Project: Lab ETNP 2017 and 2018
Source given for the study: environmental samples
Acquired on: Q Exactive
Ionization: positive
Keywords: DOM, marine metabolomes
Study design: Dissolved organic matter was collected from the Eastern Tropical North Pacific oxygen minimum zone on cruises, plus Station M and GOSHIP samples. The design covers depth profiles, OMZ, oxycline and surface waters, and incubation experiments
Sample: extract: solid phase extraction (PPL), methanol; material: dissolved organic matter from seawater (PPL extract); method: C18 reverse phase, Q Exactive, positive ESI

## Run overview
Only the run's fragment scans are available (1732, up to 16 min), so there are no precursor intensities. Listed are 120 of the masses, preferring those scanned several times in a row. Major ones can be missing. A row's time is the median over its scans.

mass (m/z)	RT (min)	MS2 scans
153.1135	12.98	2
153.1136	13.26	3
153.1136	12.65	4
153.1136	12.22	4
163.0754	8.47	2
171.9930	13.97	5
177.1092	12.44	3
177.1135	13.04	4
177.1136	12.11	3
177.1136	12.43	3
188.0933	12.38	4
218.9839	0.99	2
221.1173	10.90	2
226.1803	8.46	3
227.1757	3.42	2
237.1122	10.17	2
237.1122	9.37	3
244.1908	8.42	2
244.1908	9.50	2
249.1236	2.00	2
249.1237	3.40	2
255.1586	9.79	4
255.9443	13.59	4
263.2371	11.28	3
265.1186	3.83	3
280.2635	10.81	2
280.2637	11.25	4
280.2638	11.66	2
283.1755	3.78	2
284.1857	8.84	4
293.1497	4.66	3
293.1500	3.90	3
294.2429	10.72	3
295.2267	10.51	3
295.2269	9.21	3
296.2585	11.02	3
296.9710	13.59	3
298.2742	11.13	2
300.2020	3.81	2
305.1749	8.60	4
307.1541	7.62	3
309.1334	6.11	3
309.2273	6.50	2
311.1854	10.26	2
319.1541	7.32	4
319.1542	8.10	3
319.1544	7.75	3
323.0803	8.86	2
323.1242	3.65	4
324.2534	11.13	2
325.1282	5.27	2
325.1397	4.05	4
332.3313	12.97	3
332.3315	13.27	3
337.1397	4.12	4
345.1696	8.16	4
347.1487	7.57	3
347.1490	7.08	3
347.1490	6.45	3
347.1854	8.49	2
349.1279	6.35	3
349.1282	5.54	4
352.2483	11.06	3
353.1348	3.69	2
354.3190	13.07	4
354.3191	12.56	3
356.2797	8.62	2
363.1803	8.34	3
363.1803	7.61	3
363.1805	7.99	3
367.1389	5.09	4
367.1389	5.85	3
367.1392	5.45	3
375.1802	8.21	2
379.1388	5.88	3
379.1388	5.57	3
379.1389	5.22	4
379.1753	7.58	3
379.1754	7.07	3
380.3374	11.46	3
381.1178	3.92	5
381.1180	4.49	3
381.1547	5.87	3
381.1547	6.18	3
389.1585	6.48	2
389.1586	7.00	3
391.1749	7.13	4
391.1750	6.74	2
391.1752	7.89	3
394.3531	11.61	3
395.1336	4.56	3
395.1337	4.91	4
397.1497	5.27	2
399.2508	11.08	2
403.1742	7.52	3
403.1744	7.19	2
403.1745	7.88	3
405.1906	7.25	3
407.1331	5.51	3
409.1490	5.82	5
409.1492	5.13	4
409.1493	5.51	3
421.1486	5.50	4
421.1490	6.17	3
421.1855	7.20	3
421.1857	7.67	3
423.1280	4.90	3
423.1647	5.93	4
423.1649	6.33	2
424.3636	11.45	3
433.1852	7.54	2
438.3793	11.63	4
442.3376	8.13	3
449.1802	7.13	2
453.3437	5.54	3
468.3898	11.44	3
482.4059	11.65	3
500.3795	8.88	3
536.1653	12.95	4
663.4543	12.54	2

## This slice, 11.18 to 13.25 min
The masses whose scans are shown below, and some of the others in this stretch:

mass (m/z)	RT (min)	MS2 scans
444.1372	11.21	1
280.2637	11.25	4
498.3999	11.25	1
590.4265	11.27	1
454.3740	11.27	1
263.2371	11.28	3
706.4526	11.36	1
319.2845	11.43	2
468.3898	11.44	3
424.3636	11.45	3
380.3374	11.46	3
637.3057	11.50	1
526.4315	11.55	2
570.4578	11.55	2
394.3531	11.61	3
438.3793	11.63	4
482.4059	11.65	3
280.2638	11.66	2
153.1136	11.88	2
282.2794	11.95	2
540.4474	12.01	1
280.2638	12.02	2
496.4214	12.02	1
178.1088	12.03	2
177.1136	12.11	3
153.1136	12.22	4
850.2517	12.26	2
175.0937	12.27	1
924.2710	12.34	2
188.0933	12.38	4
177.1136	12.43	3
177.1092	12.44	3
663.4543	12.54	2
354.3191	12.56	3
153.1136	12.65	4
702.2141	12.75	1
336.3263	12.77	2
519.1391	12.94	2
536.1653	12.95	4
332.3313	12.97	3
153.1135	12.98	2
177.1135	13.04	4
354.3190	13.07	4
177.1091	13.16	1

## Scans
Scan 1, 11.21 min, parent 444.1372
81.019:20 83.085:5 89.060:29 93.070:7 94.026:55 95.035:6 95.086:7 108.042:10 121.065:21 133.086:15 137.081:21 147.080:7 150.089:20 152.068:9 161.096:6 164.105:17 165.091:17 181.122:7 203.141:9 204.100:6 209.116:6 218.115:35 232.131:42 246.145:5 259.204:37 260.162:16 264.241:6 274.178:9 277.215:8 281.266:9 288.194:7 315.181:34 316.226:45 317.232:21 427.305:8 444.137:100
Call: Low-mass fragments fit 165.091 C10H13O2+, 137.081 C5H13O4+, 133.086 C6H13O3+, 121.065 C8H9O+, 89.060 C4H9O2+. Possible markers: 133.086 (polyethylene glycol unit), 89.060 (polyethylene glycol unit).

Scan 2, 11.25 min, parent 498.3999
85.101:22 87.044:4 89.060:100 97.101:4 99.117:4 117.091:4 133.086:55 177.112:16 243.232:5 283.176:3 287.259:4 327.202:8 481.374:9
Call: Tentatively CCCCCCCCCCCOCCOCCOCCOCCOCCOCCOCCO or a related isomer (C25H52O8, [M+NH4]+). Confidence 0.56. Likely class: Organooxygen compounds.

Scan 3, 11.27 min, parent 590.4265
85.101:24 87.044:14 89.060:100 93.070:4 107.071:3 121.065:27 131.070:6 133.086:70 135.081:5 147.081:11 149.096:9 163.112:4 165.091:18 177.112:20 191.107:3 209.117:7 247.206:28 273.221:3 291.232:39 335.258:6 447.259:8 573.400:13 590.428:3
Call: Precursor loses NH3 to 573.400. Tentatively CCCCCCCCCc1ccc(OCCOCCOCCOCCOCCOCCOCCOCCO)cc1 or a related isomer (C31H56O9, [M+NH4]+). Confidence 0.52.
Possible structures for C31H56O9 [M+NH4]+ (probability):
  CCCCCCCCCc1ccc(OCCOCCOCCOCCOCCOCCOCCOCCO)cc1: 30%
  CCCCCCC(C)(C)c1ccc(OCCOCCOCCOCCOCCOCCOCCOCCO)cc1: 20%
  something else: 50%

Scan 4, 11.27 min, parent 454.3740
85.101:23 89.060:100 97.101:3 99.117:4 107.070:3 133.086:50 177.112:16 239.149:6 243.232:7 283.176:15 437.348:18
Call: Precursor loses NH3 to 437.348. Tentatively CCCCCCCCCCCOCCOCCOCCOCCOCCOCCO or a related isomer (C23H48O7, [M+NH4]+). Confidence 0.66.

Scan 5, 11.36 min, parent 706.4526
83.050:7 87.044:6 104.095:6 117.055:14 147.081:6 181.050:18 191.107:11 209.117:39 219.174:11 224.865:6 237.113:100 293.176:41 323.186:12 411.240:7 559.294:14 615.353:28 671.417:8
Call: Ion formula probably C39H64NO10+. Confidence 0.61.

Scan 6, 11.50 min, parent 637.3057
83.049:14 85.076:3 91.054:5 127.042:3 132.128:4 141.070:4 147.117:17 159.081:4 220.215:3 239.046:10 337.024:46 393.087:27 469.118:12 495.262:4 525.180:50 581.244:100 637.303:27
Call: Precursor loses C4H8 to 581.244. [M+H]+ of C33H50O8P2; best candidate, uncertain: CC(C)(C)c1ccc(OP2(=O)OCC3(CO2)COP(=O)(Oc2ccc(C(C)(C)C)cc2C(C)(C)C)OC3)c(C(C)(C)C)c1. Confidence 0.65.
Possible structures for C33H50O8P2 [M+H]+ (probability):
  CC(C)(C)c1ccc(OP2(=O)OCC3(CO2)COP(=O)(Oc2ccc(C(C)(C)C)cc2C(C)(C)C)OC3)c(C(C)(C)C)c1: 65%
  something else: 35%

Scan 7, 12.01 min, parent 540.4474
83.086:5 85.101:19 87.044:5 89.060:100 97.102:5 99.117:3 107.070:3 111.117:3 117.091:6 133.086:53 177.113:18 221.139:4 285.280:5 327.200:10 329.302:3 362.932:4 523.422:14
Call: Precursor loses NH3 to 523.422. Tentatively CCCCCCCCCCCCCCOCCOCCOCCOCCOCCOCCOCCO or a related isomer (C28H58O8, [M+NH4]+). Confidence 0.52.

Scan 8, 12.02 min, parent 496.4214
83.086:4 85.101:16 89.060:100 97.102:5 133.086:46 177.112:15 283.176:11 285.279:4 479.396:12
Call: Precursor loses NH3 to 479.396. Tentatively 3,6,9,12,15,18-Hexaoxadotriacontan-1-ol, CCCCCCCCCCCCCCOCCOCCOCCOCCOCCOCCO or a related isomer (C26H54O7, [M+NH4]+). Confidence 0.59. Likely class: Organooxygen compounds.

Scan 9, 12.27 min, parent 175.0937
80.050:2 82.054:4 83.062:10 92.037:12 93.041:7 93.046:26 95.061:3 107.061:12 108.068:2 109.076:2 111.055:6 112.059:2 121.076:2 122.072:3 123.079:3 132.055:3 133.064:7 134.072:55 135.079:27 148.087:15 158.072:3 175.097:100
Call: No confident match or formula.

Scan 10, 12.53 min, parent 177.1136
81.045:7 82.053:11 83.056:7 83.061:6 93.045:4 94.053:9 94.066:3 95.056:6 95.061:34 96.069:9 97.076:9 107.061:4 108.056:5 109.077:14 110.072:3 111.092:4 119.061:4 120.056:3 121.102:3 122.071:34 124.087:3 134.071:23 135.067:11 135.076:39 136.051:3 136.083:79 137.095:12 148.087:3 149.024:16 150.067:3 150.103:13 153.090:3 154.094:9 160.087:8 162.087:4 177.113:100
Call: Precursor loses HCN to 150.103, C3H6 to 135.067. Composition C9H13N4+; not identified further. Confidence 1.00.

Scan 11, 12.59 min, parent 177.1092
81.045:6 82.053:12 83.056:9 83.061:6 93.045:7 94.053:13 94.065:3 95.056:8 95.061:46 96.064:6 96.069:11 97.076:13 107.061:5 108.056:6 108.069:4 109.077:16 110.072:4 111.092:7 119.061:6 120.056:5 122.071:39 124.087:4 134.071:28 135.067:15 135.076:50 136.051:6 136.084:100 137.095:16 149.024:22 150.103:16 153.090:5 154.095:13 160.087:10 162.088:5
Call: Unassigned.

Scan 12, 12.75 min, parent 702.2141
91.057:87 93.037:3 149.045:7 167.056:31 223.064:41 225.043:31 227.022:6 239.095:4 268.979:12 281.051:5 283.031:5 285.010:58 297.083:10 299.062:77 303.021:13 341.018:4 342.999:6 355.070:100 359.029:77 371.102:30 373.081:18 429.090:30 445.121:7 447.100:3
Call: Likely siloxane background ion. Confidence 0.95.

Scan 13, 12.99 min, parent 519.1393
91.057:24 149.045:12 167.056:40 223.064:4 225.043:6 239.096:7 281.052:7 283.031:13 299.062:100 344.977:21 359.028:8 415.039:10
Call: Likely siloxane background ion. Confidence 0.95.

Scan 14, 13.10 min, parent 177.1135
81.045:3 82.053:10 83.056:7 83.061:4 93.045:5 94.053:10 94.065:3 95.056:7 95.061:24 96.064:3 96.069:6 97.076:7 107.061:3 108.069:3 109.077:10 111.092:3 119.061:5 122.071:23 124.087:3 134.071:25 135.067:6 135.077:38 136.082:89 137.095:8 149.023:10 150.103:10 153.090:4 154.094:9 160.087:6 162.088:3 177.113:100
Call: Precursor loses HCN to 150.103. Likely formula C9H12N4 ([M+H]+, ion C9H13N4+).

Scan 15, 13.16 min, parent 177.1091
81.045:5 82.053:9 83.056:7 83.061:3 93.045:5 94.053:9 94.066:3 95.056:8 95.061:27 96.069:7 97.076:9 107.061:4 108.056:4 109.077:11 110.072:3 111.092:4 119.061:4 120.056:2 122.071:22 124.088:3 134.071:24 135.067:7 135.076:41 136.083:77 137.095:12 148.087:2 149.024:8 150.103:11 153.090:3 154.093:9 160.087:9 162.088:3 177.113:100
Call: Unknown.

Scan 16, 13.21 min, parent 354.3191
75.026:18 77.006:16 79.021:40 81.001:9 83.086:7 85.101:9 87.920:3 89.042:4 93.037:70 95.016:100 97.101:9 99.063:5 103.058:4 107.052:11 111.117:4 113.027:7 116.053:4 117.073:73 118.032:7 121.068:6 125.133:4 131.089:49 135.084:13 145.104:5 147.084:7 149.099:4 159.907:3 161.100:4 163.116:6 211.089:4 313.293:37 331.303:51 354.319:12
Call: Low-mass fragments fit 97.101 C7H13+, 85.101 C6H13+, 83.086 C6H11+.

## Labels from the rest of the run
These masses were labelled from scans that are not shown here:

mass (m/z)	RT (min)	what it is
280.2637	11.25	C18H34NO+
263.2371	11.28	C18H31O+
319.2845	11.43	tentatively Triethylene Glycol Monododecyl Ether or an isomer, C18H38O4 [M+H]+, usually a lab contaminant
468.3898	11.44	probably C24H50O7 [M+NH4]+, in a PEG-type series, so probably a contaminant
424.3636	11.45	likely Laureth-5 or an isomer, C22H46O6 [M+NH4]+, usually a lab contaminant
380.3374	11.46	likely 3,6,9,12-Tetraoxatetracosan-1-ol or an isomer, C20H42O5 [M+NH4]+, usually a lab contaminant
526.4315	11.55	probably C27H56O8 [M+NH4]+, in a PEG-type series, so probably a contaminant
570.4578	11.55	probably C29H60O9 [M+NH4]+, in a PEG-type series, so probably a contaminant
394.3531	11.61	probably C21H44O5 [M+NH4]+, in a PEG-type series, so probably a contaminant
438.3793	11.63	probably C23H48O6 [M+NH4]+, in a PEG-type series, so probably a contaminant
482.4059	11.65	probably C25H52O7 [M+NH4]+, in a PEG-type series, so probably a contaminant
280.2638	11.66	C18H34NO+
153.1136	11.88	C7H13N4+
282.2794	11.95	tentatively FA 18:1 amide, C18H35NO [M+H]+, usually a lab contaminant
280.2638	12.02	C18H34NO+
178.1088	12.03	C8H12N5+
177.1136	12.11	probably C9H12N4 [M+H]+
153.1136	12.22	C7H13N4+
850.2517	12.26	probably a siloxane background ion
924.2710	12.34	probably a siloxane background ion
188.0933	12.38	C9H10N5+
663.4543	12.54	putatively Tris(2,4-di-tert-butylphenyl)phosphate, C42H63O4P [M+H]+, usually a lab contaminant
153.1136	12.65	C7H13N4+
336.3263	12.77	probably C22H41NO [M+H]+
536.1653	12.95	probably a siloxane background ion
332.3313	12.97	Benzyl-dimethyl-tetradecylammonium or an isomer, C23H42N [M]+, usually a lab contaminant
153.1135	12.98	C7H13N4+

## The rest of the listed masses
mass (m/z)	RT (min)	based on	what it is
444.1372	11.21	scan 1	unassigned
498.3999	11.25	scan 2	tentatively CCCCCCCCCCCOCCOCCOCCOCCOCCOCCOCCO or an isomer, C25H52O8 [M+NH4]+, usually a lab contaminant
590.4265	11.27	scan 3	tentatively CCCCCCCCCc1ccc(OCCOCCOCCOCCOCCOCCOCCOCCO)cc1 or an isomer, C31H56O9 [M+NH4]+, usually a lab contaminant
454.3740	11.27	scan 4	tentatively CCCCCCCCCCCOCCOCCOCCOCCOCCOCCO or an isomer, C23H48O7 [M+NH4]+, usually a lab contaminant
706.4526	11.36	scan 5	tentatively C39H64NO10+
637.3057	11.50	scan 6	tentatively CC(C)(C)c1ccc(OP2(=O)OCC3(CO2)COP(=O)(Oc2ccc(C(C)(C)C)cc2C(C)(C)C)OC3)c(C(C)(C)C)c1, C33H50O8P2 [M+H]+, usually a lab contaminant
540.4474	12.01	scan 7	tentatively CCCCCCCCCCCCCCOCCOCCOCCOCCOCCOCCOCCO or an isomer, C28H58O8 [M+NH4]+, usually a lab contaminant
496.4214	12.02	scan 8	tentatively 3,6,9,12,15,18-Hexaoxadotriacontan-1-ol or an isomer, C26H54O7 [M+NH4]+, usually a lab contaminant
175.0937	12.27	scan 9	unassigned
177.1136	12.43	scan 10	C9H13N4+
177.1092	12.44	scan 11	unassigned
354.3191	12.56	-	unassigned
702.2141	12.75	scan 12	probably a siloxane background ion
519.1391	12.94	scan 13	probably a siloxane background ion
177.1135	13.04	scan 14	probably C9H12N4 [M+H]+
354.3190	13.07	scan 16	unassigned
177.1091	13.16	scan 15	unassigned